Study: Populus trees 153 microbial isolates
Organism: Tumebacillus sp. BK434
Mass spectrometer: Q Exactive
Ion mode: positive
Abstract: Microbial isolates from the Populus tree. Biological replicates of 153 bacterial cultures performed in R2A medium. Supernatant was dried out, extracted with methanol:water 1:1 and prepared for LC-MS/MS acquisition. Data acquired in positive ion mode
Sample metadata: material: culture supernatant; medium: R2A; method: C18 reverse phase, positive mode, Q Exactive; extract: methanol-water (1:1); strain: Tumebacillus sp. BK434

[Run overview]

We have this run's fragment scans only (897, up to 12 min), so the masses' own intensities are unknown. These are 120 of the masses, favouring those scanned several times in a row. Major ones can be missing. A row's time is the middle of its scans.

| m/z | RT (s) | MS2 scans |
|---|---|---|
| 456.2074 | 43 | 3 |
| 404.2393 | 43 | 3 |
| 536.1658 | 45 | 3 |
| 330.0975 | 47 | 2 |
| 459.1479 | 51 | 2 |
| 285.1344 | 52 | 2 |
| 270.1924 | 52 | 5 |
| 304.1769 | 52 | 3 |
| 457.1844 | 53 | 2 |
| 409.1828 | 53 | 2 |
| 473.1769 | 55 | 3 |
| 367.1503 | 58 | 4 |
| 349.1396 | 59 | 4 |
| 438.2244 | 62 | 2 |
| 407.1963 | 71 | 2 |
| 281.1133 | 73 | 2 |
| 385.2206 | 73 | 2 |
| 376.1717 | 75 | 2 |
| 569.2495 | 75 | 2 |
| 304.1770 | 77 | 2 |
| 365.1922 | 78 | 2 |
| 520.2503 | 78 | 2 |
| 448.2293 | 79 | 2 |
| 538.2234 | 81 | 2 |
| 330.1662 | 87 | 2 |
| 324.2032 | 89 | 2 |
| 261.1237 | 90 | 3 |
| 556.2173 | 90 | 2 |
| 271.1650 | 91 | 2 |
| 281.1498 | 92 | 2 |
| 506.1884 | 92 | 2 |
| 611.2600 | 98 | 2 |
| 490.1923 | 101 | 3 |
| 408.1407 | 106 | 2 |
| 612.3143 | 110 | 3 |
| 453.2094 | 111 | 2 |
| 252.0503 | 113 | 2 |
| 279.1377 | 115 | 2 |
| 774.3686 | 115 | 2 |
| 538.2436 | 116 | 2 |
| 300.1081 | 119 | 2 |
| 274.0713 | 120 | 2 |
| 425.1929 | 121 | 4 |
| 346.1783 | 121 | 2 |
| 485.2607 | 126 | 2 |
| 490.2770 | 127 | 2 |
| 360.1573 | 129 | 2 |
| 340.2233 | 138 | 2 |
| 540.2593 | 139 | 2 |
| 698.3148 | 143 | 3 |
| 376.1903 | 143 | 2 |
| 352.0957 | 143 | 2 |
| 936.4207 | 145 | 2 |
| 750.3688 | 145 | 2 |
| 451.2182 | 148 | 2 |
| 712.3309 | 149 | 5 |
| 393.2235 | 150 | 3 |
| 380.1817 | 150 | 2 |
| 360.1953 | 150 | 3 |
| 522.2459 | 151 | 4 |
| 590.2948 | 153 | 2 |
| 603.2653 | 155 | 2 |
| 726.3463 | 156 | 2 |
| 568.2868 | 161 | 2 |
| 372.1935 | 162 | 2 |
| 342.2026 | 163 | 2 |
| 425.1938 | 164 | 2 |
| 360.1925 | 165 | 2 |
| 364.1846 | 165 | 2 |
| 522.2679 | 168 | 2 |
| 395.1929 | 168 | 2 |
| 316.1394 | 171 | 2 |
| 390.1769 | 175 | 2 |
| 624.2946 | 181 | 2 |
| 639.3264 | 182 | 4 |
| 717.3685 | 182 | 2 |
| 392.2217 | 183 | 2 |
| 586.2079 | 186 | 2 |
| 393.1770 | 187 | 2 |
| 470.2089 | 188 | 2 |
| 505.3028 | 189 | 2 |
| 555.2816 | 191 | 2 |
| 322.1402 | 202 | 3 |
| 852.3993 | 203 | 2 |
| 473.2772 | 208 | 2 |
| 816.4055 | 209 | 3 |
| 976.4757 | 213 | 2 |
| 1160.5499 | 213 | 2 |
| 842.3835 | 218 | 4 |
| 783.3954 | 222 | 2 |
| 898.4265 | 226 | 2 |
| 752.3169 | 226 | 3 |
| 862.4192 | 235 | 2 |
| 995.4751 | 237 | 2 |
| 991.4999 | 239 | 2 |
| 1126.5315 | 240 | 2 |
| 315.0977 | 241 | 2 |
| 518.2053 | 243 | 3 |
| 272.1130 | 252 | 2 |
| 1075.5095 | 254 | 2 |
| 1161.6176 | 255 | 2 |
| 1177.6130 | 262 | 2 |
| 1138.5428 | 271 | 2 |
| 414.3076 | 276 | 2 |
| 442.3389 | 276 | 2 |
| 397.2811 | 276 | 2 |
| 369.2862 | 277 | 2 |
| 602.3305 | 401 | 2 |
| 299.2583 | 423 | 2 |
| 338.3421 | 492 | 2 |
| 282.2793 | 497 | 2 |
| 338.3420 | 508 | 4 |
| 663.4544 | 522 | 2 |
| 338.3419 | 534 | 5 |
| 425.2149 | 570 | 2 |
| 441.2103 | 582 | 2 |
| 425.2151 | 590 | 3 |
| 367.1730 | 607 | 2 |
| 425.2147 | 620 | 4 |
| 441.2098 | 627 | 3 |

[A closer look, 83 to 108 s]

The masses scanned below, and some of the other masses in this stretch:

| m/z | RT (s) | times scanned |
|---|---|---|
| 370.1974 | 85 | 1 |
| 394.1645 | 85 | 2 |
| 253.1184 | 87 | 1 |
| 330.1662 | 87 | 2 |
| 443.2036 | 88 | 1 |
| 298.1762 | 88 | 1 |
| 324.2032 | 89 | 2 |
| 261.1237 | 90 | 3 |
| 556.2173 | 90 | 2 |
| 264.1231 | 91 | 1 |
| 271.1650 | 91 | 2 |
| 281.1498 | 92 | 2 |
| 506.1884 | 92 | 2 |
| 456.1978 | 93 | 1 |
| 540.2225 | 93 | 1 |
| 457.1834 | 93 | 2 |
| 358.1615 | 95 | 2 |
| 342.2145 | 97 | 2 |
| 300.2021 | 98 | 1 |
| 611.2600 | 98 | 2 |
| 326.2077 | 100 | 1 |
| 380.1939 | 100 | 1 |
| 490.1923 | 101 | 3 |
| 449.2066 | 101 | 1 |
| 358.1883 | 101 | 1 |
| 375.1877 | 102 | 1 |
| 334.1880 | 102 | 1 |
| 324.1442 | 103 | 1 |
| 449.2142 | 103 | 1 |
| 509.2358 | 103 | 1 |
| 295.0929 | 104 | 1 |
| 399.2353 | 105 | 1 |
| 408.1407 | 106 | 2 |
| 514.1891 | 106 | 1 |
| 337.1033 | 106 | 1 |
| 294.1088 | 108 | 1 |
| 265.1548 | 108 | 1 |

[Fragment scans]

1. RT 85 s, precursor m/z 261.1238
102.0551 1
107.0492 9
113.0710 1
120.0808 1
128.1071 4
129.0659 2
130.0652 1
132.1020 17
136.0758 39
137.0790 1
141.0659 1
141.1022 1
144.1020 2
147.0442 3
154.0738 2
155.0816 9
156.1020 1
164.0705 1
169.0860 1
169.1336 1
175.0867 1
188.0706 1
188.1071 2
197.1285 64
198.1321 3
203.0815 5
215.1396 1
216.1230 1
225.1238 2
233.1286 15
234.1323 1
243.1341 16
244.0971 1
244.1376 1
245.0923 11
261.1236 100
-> Composition C14H17N2O3+; not identified further.

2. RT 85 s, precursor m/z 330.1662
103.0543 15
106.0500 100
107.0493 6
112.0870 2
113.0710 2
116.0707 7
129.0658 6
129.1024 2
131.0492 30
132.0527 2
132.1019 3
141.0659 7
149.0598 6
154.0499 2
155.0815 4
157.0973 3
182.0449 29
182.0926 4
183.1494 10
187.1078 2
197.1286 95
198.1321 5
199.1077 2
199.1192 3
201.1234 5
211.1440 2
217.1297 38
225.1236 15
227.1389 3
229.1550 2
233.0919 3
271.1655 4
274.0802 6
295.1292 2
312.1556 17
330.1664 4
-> Ion C14H24N3O6+, likely [M+H]+ of C14H23N3O6; structure open.
Peaks:
  330.1664 = C14H24N3O6+ (precursor)
  312.1556 = C14H22N3O5+ loss of H2O
  225.1236 = C11H17N2O3+
  201.1234 = C9H17N2O3+
  197.1286 = C10H17N2O2+
  183.1494 = C10H19N2O+
  182.0449 = C8H8NO4+
  149.0598 = C9H9O2+
  141.0659 = C6H9N2O2+
  131.0492 = C9H7O+
  129.0658 = C5H9N2O2+
  116.0707 = C5H10NO2+
  107.0493 = C7H7O+
  106.0500 = C3H8NO3+
  103.0543 = C8H7+

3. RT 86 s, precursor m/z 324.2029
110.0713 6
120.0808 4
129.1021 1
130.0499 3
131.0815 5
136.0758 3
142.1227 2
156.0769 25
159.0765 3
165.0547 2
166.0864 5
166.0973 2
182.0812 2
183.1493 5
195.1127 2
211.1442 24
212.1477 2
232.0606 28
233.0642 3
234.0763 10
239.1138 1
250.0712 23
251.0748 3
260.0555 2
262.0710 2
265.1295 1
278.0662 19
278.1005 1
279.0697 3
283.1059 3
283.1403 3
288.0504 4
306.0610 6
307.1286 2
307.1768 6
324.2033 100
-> Neutral losses: NH3 to 307.1768. By mass alone: 166.0973 C8H12N3O+, 159.0765 C6H11N2O3+, 156.0769 C6H10N3O2+, 142.1227 C8H16NO+, 136.0758 C8H10NO+, 131.0815 C5H11N2O2+, 120.0808 C8H10N+, 110.0713 C5H8N3+.

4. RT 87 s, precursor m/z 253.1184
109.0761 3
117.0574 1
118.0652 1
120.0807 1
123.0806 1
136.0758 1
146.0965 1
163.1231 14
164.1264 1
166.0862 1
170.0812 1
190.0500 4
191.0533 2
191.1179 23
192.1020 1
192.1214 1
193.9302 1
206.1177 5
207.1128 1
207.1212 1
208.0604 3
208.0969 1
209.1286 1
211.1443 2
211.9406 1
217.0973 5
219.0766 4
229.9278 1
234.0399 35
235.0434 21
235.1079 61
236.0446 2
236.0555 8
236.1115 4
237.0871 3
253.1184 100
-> Composition C12H17N2O4+; not identified further.
Peaks:
  253.1184 = C12H17N2O4+ (precursor)
  237.0871 = C11H13N2O4+ loss of CH4
  235.1079 = C12H15N2O3+ loss of H2O
  219.0766 = C11H11N2O3+
  217.0973 = C12H13N2O2+ loss of 2 H2O
  208.0604 = C10H10NO4+ loss of C2H7N
  191.1179 = C11H15N2O+ loss of CH2O3
  190.0500 = C10H8NO3+
  163.1231 = C10H15N2+ loss of C2H2O4
  109.0761 = C6H9N2+

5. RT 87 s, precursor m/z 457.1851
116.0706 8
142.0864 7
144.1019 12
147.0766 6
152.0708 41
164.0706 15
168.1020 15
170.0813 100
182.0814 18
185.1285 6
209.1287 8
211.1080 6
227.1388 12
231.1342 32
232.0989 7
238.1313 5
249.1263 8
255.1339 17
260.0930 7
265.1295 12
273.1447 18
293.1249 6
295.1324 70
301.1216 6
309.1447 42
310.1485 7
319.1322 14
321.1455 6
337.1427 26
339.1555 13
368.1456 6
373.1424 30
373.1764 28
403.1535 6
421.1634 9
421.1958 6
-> Neutral losses: C6H10O5 to 295.1324. By mass alone: 170.0813 C8H12NO3+, 152.0708 C8H10NO2+, 147.0766 C5H11N2O3+, 144.1019 C7H14NO2+, 142.0864 C7H12NO2+, 116.0706 C5H10NO2+.

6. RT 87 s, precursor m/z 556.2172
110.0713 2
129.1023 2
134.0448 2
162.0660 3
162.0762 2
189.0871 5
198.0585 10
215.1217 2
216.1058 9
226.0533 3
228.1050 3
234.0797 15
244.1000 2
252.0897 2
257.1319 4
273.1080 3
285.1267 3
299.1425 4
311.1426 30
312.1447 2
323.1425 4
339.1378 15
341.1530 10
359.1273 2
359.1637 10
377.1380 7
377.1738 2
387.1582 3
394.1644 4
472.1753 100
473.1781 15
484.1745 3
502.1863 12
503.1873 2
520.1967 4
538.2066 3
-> Neutral losses: 3 H2O to 502.1863.

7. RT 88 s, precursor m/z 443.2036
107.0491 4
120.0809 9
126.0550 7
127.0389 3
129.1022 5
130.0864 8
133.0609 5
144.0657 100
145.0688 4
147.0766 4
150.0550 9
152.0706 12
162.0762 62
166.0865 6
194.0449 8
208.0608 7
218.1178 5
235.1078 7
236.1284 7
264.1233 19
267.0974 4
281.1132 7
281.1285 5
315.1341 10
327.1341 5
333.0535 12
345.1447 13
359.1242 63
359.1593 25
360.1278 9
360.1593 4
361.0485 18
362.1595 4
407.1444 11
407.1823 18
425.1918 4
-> Ranked ion formulas (unconfirmed): C20H31N2O9+, score 0.34. Neutral losses: 2 H2O to 407.1823. By mass alone: 162.0762 C6H12NO4+, 152.0706 C8H10NO2+, 144.0657 C6H10NO3+, 130.0864 C6H12NO2+, 126.0550 C6H8NO2+, 120.0809 C8H10N+.

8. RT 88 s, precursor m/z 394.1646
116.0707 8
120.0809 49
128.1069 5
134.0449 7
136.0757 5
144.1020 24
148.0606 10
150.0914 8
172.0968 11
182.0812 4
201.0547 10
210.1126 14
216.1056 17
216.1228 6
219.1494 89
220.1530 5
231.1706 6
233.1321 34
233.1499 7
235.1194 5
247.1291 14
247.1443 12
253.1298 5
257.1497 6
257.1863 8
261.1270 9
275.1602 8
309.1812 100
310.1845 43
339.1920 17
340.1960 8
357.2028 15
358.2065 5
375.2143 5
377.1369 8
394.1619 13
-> Ion C15H28N3O7S+, likely [M+H]+ of C15H27N3O7S; structure open. A better scan would help confirm this.
Peaks:
  394.1619 = C15H28N3O7S+ (precursor)
  377.1369 = C15H25N2O7S+ loss of NH3
  275.1602 = C12H23N2O5+
  261.1270 = C11H21N2O3S+
  257.1863 = C13H25N2O3+
  257.1497 = C12H21N2O4+
  247.1443 = C14H19N2O2+
  247.1291 = C10H19N2O5+
  233.1499 = C10H21N2O4+
  233.1321 = C10H21N2O2S+
  231.1706 = C11H23N2O3+
  219.1494 = C13H19N2O+
  216.1228 = C10H18NO4+
  216.1056 = C10H18NO2S+
  210.1126 = C11H16NO3+
  182.0812 = C9H12NO3+
  172.0968 = C8H14NO3+
  150.0914 = C9H12NO+
  148.0606 = C5H10NO4+
  144.1020 = C7H14NO2+
  136.0757 = C8H10NO+
  134.0449 = C4H8NO4+
  128.1069 = C7H14NO+
  120.0809 = C8H10N+
  116.0707 = C5H10NO2+

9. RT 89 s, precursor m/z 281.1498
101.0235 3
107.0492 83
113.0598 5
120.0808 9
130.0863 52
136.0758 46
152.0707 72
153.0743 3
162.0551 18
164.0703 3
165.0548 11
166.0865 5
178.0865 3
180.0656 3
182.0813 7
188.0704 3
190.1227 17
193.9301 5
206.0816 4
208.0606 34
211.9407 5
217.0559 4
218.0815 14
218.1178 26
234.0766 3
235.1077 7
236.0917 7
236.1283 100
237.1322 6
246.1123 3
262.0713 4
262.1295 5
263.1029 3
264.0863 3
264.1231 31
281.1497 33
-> Best ion formula, uncertain: C14H21N2O4+.
Peaks:
  281.1497 = C14H21N2O4+ (precursor)
  264.1231 = C14H18NO4+ loss of NH3
  236.1283 = C13H18NO3+ loss of CH3NO
  236.0917 = C12H14NO4+ loss of C2H7N
  235.1077 = C12H15N2O3+ loss of C2H6O
  218.1178 = C13H16NO2+ loss of CH5NO2
  218.0815 = C12H12NO3+
  208.0606 = C10H10NO4+ loss of C4H11N
  190.1227 = C12H16NO+ loss of C2H5NO3
  182.0813 = C9H12NO3+ loss of C5H9NO
  166.0865 = C9H12NO2+
  165.0548 = C9H9O3+
  162.0551 = C9H8NO2+
  152.0707 = C8H10NO2+
  136.0758 = C8H10NO+
  130.0863 = C6H12NO2+
  120.0808 = C8H10N+
  113.0598 = C6H9O2+
  107.0492 = C7H7O+

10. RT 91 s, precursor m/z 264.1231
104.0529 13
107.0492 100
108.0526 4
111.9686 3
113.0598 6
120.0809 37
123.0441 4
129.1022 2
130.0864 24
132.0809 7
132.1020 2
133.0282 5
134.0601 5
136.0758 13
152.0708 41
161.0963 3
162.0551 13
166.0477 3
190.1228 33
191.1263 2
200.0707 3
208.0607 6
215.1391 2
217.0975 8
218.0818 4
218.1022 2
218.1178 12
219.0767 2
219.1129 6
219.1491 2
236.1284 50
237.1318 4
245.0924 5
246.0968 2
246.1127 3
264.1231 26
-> Composition C14H18NO4+; not identified further.
Peaks:
  264.1231 = C14H18NO4+ (precursor)
  236.1284 = C13H18NO3+ loss of CO
  218.1178 = C13H16NO2+ loss of CH2O2
  208.0607 = C10H10NO4+ loss of C4H8
  190.1228 = C12H16NO+ loss of C2H2O3
  162.0551 = C9H8NO2+
  152.0708 = C8H10NO2+
  136.0758 = C8H10NO+
  134.0601 = C8H8NO+
  133.0282 = C8H5O2+
  132.0809 = C9H10N+
  130.0864 = C6H12NO2+
  123.0441 = C7H7O2+
  120.0809 = C8H10N+
  113.0598 = C6H9O2+
  107.0492 = C7H7O+

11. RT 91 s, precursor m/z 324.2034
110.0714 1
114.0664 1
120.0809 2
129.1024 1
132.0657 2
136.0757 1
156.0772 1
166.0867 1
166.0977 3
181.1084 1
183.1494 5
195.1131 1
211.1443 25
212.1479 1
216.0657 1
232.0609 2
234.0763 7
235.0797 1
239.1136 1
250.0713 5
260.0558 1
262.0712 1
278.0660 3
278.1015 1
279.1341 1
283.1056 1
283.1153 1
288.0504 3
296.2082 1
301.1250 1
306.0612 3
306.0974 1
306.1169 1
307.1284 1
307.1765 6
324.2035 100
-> Best ion formula, uncertain: C15H26N5O3+. Another ion of the same compound would help confirm this.
Peaks:
  324.2035 = C15H26N5O3+ (precursor)
  307.1765 = C15H23N4O3+ loss of NH3
  239.1136 = C10H15N4O3+ loss of C5H11N
  211.1443 = C11H19N2O2+
  183.1494 = C10H19N2O+
  181.1084 = C8H13N4O+
  166.0977 = C8H12N3O+
  166.0867 = C9H12NO2+
  132.0657 = C5H10NO3+
  120.0809 = C8H10N+

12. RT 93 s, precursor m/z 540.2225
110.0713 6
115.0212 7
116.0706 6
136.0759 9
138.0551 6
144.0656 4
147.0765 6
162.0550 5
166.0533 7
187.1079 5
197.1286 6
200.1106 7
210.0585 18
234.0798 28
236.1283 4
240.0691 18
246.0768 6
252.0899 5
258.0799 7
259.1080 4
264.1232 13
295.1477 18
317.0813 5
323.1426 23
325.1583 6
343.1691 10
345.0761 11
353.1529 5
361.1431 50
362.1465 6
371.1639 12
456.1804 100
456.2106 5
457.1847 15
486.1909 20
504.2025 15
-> Neutral losses: 2 H2O to 504.2025, 3 H2O to 486.1909. By mass alone: 147.0765 C5H11N2O3+, 138.0551 C7H8NO2+, 136.0759 C8H10NO+, 116.0706 C5H10NO2+, 110.0713 C5H8N3+.

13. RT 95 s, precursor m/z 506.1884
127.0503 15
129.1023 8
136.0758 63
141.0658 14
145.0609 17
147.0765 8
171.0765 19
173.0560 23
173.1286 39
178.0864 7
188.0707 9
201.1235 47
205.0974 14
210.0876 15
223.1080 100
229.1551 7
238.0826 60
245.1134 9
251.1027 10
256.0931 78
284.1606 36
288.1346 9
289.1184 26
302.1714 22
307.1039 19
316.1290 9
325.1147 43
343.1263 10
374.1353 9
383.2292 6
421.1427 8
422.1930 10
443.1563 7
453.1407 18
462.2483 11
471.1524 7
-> Ion C22H28N5O9+, likely [M+H]+ of C22H27N5O9; structure open. Likely class: Carboxylic acids and derivatives.
Peaks:
  471.1524 = C22H23N4O8+ loss of H2O + NH3
  453.1407 = C22H21N4O7+ loss of 2 H2O + NH3
  443.1563 = C21H23N4O7+ loss of CH5NO2
  422.1930 = C20H28N3O7+ loss of C2N2O2
  374.1353 = C18H20N3O6+
  325.1147 = C13H17N4O6+
  316.1290 = C16H18N3O4+
  307.1039 = C13H15N4O5+
  289.1184 = C15H17N2O4+
  288.1346 = C15H18N3O3+
  284.1606 = C13H22N3O4+
  256.0931 = C10H14N3O5+
  251.1027 = C12H15N2O4+
  245.1134 = C10H17N2O5+
  238.0826 = C10H12N3O4+
  229.1551 = C11H21N2O3+
  223.1080 = C11H15N2O3+
  210.0876 = C9H12N3O3+
  205.0974 = C11H13N2O2+
  201.1235 = C9H17N2O3+
  188.0707 = C11H10NO2+
  178.0864 = C10H12NO2+
  173.1286 = C8H17N2O2+
  173.0560 = C6H9N2O4+
  171.0765 = C7H11N2O3+
  147.0765 = C5H11N2O3+
  145.0609 = C5H9N2O3+
  141.0658 = C6H9N2O2+
  136.0758 = C8H10NO+
  129.1023 = C6H13N2O+
  127.0503 = C5H7N2O2+

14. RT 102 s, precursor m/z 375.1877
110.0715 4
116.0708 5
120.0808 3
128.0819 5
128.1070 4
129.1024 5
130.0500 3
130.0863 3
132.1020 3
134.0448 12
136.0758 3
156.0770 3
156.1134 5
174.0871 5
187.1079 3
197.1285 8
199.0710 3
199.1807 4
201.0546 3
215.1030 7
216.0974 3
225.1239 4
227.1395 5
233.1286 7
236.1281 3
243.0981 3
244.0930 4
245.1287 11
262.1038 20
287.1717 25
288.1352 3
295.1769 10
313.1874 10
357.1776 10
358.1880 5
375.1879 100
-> Ion C15H27N4O7+, likely [M+H]+ of C15H26N4O7; structure open.
Peaks:
  375.1879 = C15H27N4O7+ (precursor)
  357.1776 = C15H25N4O6+ loss of H2O
  313.1874 = C14H25N4O4+ loss of CH2O3
  295.1769 = C14H23N4O3+ loss of CH4O4
  287.1717 = C12H23N4O4+ loss of C3H4O3
  262.1038 = C9H16N3O6+
  245.1287 = C14H17N2O2+
  244.0930 = C9H14N3O5+
  243.0981 = C10H15N2O5+
  236.1281 = C13H18NO3+
  233.1286 = C13H17N2O2+
  227.1395 = C11H19N2O3+
  225.1239 = C11H17N2O3+
  216.0974 = C8H14N3O4+
  215.1030 = C9H15N2O4+
  201.0546 = C12H9O3+
  199.1807 = C11H23N2O+
  199.0710 = C8H11N2O4+
  197.1285 = C10H17N2O2+
  187.1079 = C8H15N2O3+
  174.0871 = C6H12N3O3+
  156.1134 = C7H14N3O+
  156.0770 = C6H10N3O2+
  136.0758 = C8H10NO+
  134.0448 = C4H8NO4+
  132.1020 = C6H14NO2+
  130.0863 = C6H12NO2+
  130.0500 = C5H8NO3+
  129.1024 = C6H13N2O+
  128.1070 = C7H14NO+
  128.0819 = C5H10N3O+
  120.0808 = C8H10N+
  116.0708 = C5H10NO2+
  110.0715 = C5H8N3+

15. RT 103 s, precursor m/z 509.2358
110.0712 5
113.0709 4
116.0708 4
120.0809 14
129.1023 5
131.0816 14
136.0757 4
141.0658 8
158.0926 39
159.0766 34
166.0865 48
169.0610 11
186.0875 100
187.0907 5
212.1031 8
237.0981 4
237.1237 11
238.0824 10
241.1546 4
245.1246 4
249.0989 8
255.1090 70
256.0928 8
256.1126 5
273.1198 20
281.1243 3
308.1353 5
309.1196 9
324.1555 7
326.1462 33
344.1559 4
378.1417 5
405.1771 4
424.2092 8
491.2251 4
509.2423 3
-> Ion C22H33N6O8+, likely [M+H]+ of C22H32N6O8; structure open.
Peaks:
  491.2251 = C22H31N6O7+ loss of H2O
  424.2092 = C20H30N3O7+ loss of C2H3N3O
  405.1771 = C19H25N4O6+
  378.1417 = C16H20N5O6+
  344.1559 = C13H22N5O6+
  326.1462 = C13H20N5O5+
  324.1555 = C15H22N3O5+
  309.1196 = C13H17N4O5+
  273.1198 = C10H17N4O5+
  256.0928 = C10H14N3O5+
  255.1090 = C10H15N4O4+
  249.0989 = C11H13N4O3+
  238.0824 = C10H12N3O4+
  237.1237 = C12H17N2O3+
  212.1031 = C9H14N3O3+
  186.0875 = C7H12N3O3+
  169.0610 = C7H9N2O3+
  166.0865 = C9H12NO2+
  159.0766 = C6H11N2O3+
  158.0926 = C6H12N3O2+
  141.0658 = C6H9N2O2+
  131.0816 = C5H11N2O2+
  129.1023 = C6H13N2O+
  120.0809 = C8H10N+
  116.0708 = C5H10NO2+
  110.0712 = C5H8N3+

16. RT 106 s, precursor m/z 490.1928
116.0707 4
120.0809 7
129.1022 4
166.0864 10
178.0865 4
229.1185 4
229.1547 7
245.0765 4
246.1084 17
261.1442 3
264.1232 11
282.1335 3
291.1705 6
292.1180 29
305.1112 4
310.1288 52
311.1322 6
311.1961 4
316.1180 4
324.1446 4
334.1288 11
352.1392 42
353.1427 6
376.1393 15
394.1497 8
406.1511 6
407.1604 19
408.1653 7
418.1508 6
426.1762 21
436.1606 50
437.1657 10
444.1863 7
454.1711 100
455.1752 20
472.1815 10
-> Ion C21H32NO12+, likely [M+H]+ of C21H31NO12; structure open.
Peaks:
  472.1815 = C21H30NO11+ loss of H2O
  454.1711 = C21H28NO10+ loss of 2 H2O
  444.1863 = C20H30NO10+ loss of CH2O2
  436.1606 = C21H26NO9+ loss of 3 H2O
  426.1762 = C20H28NO9+ loss of CH2O2 + H2O
  418.1508 = C21H24NO8+
  406.1511 = C20H24NO8+
  394.1497 = C19H24NO8+
  376.1393 = C19H22NO7+
  352.1392 = C17H22NO7+
  324.1446 = C16H22NO6+
  310.1288 = C15H20NO6+
  292.1180 = C15H18NO5+
  264.1232 = C14H18NO4+
  166.0864 = C9H12NO2+
  120.0809 = C8H10N+
  116.0707 = C5H10NO2+

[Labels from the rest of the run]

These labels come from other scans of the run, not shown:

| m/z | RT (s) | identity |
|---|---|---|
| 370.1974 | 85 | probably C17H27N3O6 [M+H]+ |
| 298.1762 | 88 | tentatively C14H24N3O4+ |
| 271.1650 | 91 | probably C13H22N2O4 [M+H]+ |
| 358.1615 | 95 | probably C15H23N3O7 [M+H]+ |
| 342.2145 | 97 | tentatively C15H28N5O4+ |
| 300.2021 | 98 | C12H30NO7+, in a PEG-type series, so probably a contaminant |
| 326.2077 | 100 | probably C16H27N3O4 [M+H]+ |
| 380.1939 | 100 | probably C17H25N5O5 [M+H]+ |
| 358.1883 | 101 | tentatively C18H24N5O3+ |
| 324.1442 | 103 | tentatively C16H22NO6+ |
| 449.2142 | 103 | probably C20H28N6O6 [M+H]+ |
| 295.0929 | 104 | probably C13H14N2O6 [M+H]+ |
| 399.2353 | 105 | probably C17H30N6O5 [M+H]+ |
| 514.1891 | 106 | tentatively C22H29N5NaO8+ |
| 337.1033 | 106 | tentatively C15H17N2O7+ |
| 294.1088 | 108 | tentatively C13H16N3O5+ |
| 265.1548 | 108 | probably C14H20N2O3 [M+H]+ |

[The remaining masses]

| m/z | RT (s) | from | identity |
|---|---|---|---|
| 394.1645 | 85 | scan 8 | probably C15H27N3O7S [M+H]+ |
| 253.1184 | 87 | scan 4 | C12H17N2O4+ |
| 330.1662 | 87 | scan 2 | probably C14H23N3O6 [M+H]+ |
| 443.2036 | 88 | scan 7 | no label |
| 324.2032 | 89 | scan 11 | tentatively C15H26N5O3+ |
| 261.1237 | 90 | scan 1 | probably C14H17N2O3+ |
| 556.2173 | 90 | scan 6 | no label |
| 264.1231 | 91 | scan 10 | C14H18NO4+ |
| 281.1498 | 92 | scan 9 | tentatively C14H21N2O4+ |
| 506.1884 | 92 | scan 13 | probably C22H27N5O9 [M+H]+ |
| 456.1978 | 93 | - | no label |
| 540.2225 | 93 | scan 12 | no label |
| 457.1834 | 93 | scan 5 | no label |
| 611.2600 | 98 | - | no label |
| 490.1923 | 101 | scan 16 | probably C21H31NO12 [M+H]+ |
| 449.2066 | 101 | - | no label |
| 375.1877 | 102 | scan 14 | probably C15H26N4O7 [M+H]+ |
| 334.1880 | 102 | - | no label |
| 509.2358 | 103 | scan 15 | probably C22H32N6O8 [M+H]+ |
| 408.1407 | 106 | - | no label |